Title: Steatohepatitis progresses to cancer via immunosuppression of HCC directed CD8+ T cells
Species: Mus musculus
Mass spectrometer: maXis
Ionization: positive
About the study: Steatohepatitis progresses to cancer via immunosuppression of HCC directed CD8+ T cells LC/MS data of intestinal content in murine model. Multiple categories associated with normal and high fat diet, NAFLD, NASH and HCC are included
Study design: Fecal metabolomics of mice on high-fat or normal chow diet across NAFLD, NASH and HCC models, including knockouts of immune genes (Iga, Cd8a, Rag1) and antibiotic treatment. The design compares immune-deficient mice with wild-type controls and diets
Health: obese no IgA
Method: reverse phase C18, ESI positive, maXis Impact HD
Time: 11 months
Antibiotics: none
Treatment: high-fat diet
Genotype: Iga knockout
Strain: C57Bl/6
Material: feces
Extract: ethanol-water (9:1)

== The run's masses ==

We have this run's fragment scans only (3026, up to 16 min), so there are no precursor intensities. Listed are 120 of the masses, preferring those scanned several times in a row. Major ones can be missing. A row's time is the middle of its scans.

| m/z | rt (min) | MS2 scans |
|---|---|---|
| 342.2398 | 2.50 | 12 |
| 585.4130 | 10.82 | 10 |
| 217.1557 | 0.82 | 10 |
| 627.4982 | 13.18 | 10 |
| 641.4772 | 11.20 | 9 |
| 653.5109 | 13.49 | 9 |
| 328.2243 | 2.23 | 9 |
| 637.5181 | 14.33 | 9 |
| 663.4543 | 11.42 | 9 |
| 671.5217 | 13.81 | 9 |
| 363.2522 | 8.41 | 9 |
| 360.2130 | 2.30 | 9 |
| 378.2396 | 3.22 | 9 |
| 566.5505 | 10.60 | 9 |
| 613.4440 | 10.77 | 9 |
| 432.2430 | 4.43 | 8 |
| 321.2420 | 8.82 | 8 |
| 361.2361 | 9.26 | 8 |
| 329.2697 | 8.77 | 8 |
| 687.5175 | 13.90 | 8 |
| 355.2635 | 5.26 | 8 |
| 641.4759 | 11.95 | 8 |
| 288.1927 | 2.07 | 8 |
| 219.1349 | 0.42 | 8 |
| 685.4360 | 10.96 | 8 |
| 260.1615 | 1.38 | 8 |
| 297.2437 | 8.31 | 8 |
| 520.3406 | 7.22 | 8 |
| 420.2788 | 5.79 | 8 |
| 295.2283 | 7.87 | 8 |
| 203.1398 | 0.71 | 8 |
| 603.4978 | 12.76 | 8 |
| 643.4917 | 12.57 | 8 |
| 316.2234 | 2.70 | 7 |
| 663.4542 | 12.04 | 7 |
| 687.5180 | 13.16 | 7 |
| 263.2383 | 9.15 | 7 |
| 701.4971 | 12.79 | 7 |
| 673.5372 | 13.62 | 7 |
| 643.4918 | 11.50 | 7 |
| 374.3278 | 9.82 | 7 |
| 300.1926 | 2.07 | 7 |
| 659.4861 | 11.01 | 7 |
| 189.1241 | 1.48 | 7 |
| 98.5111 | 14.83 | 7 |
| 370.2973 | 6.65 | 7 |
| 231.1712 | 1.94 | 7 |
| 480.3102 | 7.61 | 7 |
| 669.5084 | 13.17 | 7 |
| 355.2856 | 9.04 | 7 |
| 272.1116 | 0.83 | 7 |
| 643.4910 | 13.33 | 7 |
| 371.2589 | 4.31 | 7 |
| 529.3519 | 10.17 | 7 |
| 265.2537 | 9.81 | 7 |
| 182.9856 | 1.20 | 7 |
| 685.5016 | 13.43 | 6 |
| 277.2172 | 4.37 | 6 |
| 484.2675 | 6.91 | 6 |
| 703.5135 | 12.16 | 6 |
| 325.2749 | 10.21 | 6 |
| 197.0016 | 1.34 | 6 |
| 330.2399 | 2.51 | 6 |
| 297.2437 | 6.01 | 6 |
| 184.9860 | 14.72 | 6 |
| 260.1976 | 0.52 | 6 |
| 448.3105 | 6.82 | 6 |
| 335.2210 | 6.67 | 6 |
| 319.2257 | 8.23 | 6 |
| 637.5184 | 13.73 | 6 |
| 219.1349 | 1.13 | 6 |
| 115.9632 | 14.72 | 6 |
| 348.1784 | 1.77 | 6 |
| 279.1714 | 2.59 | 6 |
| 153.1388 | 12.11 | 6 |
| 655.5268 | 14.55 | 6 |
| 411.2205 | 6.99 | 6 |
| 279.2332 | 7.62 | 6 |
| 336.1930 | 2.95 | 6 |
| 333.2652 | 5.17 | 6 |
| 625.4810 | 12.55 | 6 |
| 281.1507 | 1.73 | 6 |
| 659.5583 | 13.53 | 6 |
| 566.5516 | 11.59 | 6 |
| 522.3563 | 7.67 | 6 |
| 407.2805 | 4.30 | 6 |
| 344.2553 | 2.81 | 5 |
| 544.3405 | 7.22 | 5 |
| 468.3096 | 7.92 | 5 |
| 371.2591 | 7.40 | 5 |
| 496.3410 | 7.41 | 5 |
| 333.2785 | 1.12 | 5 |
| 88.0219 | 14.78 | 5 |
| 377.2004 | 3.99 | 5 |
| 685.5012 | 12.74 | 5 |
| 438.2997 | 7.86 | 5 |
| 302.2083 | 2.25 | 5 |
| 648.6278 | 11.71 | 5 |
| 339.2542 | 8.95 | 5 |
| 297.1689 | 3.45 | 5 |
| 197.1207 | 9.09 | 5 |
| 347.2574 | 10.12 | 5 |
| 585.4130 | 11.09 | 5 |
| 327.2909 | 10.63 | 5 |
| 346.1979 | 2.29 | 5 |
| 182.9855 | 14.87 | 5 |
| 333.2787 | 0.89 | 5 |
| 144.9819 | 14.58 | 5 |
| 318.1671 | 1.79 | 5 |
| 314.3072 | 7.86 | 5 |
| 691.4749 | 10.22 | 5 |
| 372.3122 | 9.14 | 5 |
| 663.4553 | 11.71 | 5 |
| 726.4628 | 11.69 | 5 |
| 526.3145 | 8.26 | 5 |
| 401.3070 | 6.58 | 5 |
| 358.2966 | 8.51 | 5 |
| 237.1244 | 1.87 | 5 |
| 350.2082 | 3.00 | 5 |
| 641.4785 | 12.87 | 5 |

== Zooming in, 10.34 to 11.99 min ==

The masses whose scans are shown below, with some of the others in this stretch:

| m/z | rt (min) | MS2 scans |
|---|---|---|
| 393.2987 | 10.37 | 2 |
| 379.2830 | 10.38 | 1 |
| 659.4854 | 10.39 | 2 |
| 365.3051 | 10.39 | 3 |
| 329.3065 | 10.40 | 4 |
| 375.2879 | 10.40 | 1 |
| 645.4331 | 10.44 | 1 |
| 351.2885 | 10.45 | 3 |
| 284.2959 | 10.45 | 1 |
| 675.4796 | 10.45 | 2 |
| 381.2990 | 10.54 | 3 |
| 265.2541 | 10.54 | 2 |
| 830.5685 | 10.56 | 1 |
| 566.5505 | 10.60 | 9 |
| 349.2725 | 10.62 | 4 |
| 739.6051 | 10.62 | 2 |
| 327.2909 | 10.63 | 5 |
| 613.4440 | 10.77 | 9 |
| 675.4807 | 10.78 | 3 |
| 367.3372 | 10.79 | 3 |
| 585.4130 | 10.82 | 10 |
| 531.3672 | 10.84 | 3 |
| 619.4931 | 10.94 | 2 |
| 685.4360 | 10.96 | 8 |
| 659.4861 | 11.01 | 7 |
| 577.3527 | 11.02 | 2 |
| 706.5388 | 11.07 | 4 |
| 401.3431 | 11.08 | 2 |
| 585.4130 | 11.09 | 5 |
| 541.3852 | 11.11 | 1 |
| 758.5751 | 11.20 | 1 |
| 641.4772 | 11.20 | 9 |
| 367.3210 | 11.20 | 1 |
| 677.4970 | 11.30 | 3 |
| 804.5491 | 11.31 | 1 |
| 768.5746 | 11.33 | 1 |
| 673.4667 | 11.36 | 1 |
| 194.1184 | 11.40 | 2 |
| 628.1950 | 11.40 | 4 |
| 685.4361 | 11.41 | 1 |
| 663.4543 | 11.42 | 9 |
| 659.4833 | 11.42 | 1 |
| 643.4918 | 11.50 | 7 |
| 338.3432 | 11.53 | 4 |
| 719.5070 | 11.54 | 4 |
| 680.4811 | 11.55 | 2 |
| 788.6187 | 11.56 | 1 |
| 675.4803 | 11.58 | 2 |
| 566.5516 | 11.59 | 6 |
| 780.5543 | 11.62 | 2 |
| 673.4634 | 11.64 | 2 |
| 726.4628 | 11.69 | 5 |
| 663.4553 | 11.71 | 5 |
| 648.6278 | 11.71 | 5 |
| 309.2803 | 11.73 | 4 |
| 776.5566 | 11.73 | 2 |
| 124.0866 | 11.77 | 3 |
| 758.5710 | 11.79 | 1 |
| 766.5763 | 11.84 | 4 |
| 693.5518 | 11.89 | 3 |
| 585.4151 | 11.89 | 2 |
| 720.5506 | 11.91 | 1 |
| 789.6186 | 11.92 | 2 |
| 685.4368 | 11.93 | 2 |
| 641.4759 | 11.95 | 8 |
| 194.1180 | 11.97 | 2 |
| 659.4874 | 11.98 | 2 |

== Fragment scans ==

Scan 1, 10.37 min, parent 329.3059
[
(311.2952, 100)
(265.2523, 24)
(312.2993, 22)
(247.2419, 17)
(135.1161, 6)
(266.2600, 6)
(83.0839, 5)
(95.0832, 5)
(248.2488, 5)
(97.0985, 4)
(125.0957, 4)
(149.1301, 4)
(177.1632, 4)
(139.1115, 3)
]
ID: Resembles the [M+H]+ spectrum of Methyl 12-hydroxyoctadecanoate (CCCCCCC(O)CCCCCCCCCCC(=O)OC, m/z 315.2894); the precursor differs by +CH2. Formula C20H40O3, [M+H]+. The formula is firmer than the structure.
Assigned peaks: 311.2952: C20H39O2+ (H2O lost) | 265.2523: C18H33O+ | 247.2419: C18H31+ | 177.1632: C13H21+ | 139.1115: C9H15O+ | 135.1161: C10H15+ | 125.0957: C8H13O+

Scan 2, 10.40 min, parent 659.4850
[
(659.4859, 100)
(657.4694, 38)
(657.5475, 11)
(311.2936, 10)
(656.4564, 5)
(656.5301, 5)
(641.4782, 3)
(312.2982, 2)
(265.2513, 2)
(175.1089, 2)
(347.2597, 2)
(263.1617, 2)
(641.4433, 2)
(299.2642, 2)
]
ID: Ranked ion formulas (unconfirmed): C35H67N2O9+ 0.18. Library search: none.

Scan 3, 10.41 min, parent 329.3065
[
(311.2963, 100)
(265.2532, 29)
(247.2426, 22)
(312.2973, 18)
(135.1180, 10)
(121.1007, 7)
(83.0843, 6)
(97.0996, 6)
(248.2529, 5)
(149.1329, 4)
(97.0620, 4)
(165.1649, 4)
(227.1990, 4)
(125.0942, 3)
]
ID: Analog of Methyl 12-hydroxyoctadecanoate (CCCCCCC(O)CCCCCCCCCCC(=O)OC); mass difference +14.0157, +CH2. That gives C20H40O3 ([M+H]+). Treat the relationship as a lead only.
Assigned peaks: 311.2963: C20H39O2+ (H2O lost) | 265.2532: C18H33O+ | 247.2426: C18H31+ | 227.1990: C14H27O2+ (C6H14O lost) | 165.1649: C12H21+ | 149.1329: C11H17+ | 135.1180: C10H15+ | 121.1007: C9H13+

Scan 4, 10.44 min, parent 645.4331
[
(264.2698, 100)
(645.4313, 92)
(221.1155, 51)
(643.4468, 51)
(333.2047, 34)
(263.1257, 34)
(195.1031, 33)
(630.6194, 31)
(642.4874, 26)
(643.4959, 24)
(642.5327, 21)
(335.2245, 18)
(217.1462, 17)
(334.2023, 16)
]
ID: No confident formula. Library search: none.

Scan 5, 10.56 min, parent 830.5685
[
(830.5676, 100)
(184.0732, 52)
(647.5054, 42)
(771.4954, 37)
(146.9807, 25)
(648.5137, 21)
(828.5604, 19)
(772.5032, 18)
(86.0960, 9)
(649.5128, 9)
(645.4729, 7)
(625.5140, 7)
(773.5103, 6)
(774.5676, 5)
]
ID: Composition C46H82NNaO8P+; not identified further. (p = 0.94). Class: Glycerophospholipids.
Assigned peaks: 830.5676: precursor | 773.5103: C43H75NaO8P+ (C3H7N lost) | 772.5032: C43H74NaO8P+• | 771.4954: C43H73NaO8P+ (C3H9N lost) | 146.9807: C2H5NaO4P+ | 86.0960: C5H12N+

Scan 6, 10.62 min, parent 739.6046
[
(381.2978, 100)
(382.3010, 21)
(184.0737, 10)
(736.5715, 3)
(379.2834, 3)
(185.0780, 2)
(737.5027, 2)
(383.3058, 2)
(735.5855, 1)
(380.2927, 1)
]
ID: Composition C42H84NaO8+; not identified further. (p = 0.96)

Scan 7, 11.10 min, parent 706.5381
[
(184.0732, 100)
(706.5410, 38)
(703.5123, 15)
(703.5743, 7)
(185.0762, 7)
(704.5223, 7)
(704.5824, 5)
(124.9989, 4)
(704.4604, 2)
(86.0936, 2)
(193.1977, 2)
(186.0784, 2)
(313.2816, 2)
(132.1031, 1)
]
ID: Lipid: PC 30:0 (C38H76NO8P, [M+H]+).
Assigned peaks: 706.5410: precursor | 184.0732: C5H15NO4P+ | 124.9989: C2H6O4P+

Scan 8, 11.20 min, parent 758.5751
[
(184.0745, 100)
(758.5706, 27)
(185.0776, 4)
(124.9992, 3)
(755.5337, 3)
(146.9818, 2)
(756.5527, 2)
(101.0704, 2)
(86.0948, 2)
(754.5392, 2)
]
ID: [M+H]+ of PC 34:2, C42H80NO8P (rule-based lipid annotation).

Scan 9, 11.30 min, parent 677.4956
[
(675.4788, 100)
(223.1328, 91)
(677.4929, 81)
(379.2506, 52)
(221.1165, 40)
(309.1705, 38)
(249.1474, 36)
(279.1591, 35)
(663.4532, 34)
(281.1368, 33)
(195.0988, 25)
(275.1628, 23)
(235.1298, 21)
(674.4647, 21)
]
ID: Ranked ion formulas (unconfirmed): C38H70NaO8+ 0.11. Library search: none.

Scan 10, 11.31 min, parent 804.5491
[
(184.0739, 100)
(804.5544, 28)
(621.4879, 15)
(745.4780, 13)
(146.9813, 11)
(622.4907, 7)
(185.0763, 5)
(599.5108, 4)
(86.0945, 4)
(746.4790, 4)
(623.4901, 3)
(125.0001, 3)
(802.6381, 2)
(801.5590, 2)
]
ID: [M+H]+ of PC 38:7, C46H78NO8P. (p = 0.94).
Assigned peaks: 804.5544: precursor | 745.4780: C43H70O8P+ (C3H9N lost) | 184.0739: C5H15NO4P+

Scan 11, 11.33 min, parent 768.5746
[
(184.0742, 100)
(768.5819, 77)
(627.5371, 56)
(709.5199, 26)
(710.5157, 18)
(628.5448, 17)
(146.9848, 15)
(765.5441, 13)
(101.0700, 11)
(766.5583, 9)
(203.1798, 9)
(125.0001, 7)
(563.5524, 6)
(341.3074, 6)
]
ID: By mass alone: 101.0700 C4H9N2O+. No confident formula. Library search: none.

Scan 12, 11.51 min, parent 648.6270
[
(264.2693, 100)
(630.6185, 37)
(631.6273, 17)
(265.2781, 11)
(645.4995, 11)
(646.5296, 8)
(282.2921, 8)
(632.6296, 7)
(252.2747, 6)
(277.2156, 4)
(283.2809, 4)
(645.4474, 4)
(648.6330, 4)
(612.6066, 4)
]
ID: Likely formula C42H81NO3 ([M+H]+, ion C42H82NO3+). (p = 0.95). Class: Sphingolipids.
Assigned peaks: 648.6330: precursor | 630.6185: C42H80NO2+ (H2O lost) | 277.2156: C18H29O2+ | 264.2693: C18H34N+

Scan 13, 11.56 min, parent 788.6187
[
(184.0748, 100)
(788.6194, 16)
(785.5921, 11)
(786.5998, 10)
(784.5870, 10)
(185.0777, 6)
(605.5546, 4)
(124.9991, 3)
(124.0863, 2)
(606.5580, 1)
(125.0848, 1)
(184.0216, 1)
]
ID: Level 3: PC 36:1 | C44H86NO8P | [M+H]+.
Assigned peaks: 788.6194: precursor | 184.0748: C12H10NO+

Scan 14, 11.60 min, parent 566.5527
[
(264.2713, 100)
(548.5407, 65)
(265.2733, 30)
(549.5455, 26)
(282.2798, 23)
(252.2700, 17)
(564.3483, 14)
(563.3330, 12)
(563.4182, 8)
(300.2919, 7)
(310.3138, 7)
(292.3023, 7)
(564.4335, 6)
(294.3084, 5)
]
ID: Composition C36H72NO3+; not identified further. This scan alone may not settle the call. Some main peaks are unassigned, so the spectrum may be mixed.

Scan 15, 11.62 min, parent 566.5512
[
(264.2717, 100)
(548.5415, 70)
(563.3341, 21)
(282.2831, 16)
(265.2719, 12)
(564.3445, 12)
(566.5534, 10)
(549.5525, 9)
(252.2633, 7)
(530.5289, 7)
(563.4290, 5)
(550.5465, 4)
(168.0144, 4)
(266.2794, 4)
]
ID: Composition C36H72NO3+; not identified further. This scan alone may not settle the call. Some main peaks are unassigned, so the spectrum may be mixed.

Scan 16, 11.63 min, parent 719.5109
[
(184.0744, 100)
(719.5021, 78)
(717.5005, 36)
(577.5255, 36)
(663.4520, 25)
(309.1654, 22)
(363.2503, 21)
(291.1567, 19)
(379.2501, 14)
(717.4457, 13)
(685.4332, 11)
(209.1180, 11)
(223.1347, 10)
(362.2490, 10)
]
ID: No confident formula. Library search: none.

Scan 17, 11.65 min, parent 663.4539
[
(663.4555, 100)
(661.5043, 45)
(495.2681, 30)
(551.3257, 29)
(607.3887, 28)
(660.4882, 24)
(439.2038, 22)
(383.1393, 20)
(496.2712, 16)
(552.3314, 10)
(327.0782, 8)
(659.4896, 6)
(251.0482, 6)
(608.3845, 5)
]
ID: Composition C42H64O4P+; not identified further. (p = 0.91). Class: Organic phosphoric acids and derivatives.
Assigned peaks: 663.4555: precursor | 607.3887: C38H56O4P+ (C4H8 lost) | 551.3257: C34H48O4P+ (C8H16 lost) | 496.2712: C30H41O4P+• | 495.2681: C30H40O4P+ (C12H24 lost) | 439.2038: C26H32O4P+ | 383.1393: C22H24O4P+

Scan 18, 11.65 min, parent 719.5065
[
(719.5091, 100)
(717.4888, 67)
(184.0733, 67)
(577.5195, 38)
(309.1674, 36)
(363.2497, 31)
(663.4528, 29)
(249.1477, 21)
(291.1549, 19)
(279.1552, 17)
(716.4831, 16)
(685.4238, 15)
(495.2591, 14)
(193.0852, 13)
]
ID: No confident formula. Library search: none.

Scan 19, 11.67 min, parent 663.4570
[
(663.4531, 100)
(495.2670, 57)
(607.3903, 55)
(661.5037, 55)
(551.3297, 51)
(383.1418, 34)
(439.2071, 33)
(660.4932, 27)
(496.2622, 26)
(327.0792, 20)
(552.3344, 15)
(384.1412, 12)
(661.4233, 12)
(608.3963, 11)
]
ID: [M+H]+ of C42H63O4P; a weak lead is Tris(2,4-di-tert-butylphenyl)phosphate, CC(C)(C)c1ccc(OP(=O)(Oc2ccc(C(C)(C)C)cc2C(C)(C)C)Oc2ccc(C(C)(C)C)cc2C(C)(C)C)c(C(C)(C)C)c1 or something close to it. (p = 0.60). Class: Organic phosphoric acids and derivatives.
Chance of each structure for C42H63O4P [M+H]+: Tris(2,4-di-tert-butylphenyl)phosphate, CC(C)(C)c1ccc(OP(=O)(Oc2ccc(C(C)(C)C)cc2C(C)(C)C)Oc2ccc(C(C)(C)C)cc2C(C)(C)C)c(C(C)(C)C)c1 44% | tris(3,5-ditert-butylphenyl) phosphate, CC(C)(C)c1cc(OP(=O)(Oc2cc(C(C)(C)C)cc(C(C)(C)C)c2)Oc2cc(C(C)(C)C)cc(C(C)(C)C)c2)cc(C(C)(C)C)c1 9% | tris(3,4-ditert-butylphenyl) phosphate, CC(C)(C)c1ccc(OP(=O)(Oc2ccc(C(C)(C)C)c(C(C)(C)C)c2)Oc2ccc(C(C)(C)C)c(C(C)(C)C)c2)cc1C(C)(C)C 5% | tris(2,6-ditert-butylphenyl) phosphate, CC(C)(C)c1cccc(C(C)(C)C)c1OP(=O)(Oc1c(C(C)(C)C)cccc1C(C)(C)C)Oc1c(C(C)(C)C)cccc1C(C)(C)C 5% | not listed 37%
Assigned peaks: 663.4531: precursor | 607.3903: C38H56O4P+ (C4H8 lost) | 551.3297: C34H48O4P+ (C8H16 lost) | 495.2670: C30H40O4P+ (C12H24 lost) | 383.1418: C22H24O4P+

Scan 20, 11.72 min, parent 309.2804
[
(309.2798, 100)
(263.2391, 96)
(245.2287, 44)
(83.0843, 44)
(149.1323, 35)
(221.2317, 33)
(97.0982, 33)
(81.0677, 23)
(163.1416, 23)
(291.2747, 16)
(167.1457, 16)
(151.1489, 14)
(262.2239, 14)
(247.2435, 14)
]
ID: Composition C20H37O2+; not identified further. This scan alone may not settle the call.

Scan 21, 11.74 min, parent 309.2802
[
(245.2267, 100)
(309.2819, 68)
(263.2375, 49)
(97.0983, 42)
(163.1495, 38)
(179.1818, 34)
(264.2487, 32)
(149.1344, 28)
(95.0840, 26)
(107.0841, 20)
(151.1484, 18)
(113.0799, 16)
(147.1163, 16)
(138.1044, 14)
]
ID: Precursor loses C2H6O to 263.2375. By mass alone: 151.1484 C11H19+. No confident formula. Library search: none.

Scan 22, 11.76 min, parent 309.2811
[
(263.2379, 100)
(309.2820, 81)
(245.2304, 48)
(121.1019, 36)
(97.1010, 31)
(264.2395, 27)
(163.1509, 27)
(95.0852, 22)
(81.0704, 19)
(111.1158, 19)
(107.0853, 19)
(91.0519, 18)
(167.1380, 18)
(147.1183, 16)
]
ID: Precursor loses C2H6O to 263.2379. By mass alone: 121.1019 C9H13+, 107.0853 C8H11+, 97.1010 C7H13+, 95.0852 C7H11+, 81.0704 C6H9+. No confident formula. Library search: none.

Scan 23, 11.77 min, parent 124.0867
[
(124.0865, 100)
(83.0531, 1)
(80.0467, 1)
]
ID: Tentative composition C6H10N3+. This scan alone may not settle the call.

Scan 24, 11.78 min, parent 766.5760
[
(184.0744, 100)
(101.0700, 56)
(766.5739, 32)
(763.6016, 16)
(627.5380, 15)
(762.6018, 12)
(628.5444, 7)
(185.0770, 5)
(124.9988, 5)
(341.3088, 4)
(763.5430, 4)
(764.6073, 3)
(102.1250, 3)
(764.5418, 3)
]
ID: Lipid: PC O-36:5 (C44H80NO7P, [M+H]+).
Assigned peaks: 766.5739: precursor | 627.5380: C41H71O4+ (C3H10NO3P lost) | 124.9988: C2H6O4P+

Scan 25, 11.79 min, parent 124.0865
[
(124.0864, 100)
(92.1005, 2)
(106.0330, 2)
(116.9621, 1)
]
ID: Composition C6H10N3+; not identified further. This scan alone may not settle the call.

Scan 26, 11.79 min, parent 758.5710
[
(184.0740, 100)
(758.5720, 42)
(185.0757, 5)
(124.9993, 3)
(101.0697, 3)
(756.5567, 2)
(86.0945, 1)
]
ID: [M+H]+ of PC 34:2, C42H80NO8P (rule-based lipid annotation).
Assigned peaks: 758.5720: precursor | 184.0740: C5H15NO4P+

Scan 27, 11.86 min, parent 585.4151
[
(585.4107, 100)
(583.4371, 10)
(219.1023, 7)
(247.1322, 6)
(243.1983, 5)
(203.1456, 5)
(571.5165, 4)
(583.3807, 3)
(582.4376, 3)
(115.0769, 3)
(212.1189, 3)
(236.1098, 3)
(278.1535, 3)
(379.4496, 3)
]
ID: Tentative composition C36H57O6+.

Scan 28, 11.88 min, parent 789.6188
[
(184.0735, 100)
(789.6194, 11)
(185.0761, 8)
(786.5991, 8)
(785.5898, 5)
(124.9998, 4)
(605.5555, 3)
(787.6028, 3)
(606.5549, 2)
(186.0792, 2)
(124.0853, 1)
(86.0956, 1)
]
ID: Tentatively the lipid PC 36:1 (C44H86NO8P, [M+H]+). The selected precursor is its M+1 isotope peak. (p = 0.59)

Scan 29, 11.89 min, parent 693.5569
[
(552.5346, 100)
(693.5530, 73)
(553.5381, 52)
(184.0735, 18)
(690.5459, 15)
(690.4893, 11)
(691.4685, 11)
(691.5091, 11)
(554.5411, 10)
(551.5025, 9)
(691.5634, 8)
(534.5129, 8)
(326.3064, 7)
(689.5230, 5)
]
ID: Composition C37H78N2O7P+; not identified further. (p = 0.96). Class: Organic phosphoric acids and derivatives. This scan alone may not settle the call.
Assigned peaks: 693.5530: precursor | 552.5346: C35H70NO3+ (C2H8NO4P lost) | 551.5025: C35H67O4+ | 326.3064: C20H40NO2+ | 184.0735: C5H15NO4P+

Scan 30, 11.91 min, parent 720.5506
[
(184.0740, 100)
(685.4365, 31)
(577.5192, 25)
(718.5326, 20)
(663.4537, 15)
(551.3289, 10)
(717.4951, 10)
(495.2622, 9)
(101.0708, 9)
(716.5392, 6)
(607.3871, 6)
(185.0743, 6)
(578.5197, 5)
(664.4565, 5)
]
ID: [M+H]+ of PC 31:0, C39H78NO8P. (p = 0.92).
Assigned peaks: 577.5192: C37H69O4+ | 184.0740: C5H15NO4P+

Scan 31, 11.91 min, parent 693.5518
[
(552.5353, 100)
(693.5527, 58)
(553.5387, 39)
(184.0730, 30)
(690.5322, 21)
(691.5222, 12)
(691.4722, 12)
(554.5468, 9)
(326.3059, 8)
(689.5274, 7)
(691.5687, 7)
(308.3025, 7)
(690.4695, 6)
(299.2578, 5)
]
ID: Composition C37H78N2O7P+; not identified further. (p = 0.93). Class: Organic phosphoric acids and derivatives. This scan alone may not settle the call.
Assigned peaks: 693.5527: precursor | 552.5353: C35H70NO3+ (C2H8NO4P lost) | 326.3059: C20H40NO2+ | 299.2578: C18H35O3+ | 184.0730: C5H15NO4P+

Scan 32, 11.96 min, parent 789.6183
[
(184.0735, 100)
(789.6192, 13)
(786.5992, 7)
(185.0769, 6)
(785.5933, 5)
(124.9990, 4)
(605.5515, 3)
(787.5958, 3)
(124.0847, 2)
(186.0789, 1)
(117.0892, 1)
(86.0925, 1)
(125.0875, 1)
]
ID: Probably PC 36:1, C44H86NO8P, as [M+H]+. The selected precursor is its M+1 isotope peak. (p = 0.77)

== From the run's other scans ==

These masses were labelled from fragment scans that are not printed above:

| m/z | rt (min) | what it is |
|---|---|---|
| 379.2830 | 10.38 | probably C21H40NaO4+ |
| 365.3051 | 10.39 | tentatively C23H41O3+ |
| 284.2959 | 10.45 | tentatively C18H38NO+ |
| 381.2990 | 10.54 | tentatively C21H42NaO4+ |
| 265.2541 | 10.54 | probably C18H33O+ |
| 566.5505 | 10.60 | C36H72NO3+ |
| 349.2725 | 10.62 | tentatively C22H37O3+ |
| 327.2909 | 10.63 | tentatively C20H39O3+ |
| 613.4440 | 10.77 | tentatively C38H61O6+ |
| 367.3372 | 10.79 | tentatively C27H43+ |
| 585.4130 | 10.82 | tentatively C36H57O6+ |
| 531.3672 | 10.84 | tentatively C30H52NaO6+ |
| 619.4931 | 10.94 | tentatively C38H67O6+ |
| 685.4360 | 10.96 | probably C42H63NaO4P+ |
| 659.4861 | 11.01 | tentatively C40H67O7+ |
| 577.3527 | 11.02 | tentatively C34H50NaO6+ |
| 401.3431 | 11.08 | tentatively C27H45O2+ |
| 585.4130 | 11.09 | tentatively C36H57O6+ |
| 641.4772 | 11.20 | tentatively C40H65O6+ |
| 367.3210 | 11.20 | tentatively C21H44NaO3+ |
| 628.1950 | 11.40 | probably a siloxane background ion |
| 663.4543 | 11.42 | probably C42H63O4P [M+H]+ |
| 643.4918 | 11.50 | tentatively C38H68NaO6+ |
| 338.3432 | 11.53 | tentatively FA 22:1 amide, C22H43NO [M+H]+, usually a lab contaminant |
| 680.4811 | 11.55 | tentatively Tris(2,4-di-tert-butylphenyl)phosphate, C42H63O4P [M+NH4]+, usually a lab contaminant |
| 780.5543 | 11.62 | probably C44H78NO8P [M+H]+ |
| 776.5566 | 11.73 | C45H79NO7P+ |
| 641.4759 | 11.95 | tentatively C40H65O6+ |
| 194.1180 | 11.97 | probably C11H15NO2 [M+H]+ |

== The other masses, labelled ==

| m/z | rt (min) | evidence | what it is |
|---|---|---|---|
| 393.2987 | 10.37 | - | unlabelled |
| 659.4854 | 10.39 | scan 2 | unlabelled |
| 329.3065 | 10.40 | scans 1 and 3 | probably C20H40O3 [M+H]+ |
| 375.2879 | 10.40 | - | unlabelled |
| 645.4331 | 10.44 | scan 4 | unlabelled |
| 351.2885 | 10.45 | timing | probably [M+Na]+ of the molecule that gives 329.3065 (C20H40O3) |
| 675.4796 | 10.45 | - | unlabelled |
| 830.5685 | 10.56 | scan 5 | C46H82NNaO8P+ |
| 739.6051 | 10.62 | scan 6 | C42H84NaO8+ |
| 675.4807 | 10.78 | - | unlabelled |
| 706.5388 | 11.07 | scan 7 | PC 30:0, C38H76NO8P [M+H]+ |
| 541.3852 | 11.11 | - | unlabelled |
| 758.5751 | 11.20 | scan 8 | PC 34:2, C42H80NO8P [M+H]+ |
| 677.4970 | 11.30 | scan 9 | unlabelled |
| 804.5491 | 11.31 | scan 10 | PC 38:7, C46H78NO8P [M+H]+ |
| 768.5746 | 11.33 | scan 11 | unlabelled |
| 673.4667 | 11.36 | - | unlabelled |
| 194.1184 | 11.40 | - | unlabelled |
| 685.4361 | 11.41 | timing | probably [M+Na]+ of the molecule that gives 663.4543 (C42H63O4P) |
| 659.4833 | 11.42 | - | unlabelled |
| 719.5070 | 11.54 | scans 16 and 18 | unlabelled |
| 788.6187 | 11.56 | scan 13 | PC 36:1, C44H86NO8P [M+H]+ |
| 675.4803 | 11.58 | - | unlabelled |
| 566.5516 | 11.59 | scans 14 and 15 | probably C36H72NO3+ (the spectrum may be mixed) |
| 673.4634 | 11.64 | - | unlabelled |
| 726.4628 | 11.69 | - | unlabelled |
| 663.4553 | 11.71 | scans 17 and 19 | tentatively Tris(2,4-di-tert-butylphenyl)phosphate or an isomer, C42H63O4P [M+H]+, usually a lab contaminant |
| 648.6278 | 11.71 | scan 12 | probably C42H81NO3 [M+H]+ |
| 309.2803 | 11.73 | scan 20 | probably C20H37O2+ |
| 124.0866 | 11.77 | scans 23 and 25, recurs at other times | tentatively C6H10N3+ (perhaps background, or a peak's tail) |
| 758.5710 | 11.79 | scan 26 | PC 34:2, C42H80NO8P [M+H]+ |
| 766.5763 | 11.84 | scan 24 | PC O-36:5, C44H80NO7P [M+H]+ |
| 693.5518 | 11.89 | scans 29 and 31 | probably C37H78N2O7P+ |
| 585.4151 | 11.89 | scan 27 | tentatively C36H57O6+ |
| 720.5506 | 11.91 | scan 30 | PC 31:0, C39H78NO8P [M+H]+ |
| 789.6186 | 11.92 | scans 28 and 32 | perhaps an isotope peak of C44H87NO8P+ |
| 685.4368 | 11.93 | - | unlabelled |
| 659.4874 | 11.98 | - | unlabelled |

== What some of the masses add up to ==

- At 10.40 min, 2 masses probably come from one molecule, C20H40O3: 329.3065 [M+H]+ and 351.2885 [M+Na]+.
- At 11.42 min, 2 masses probably come from one molecule, C42H63O4P: 663.4543 [M+H]+ and 685.4361 [M+Na]+.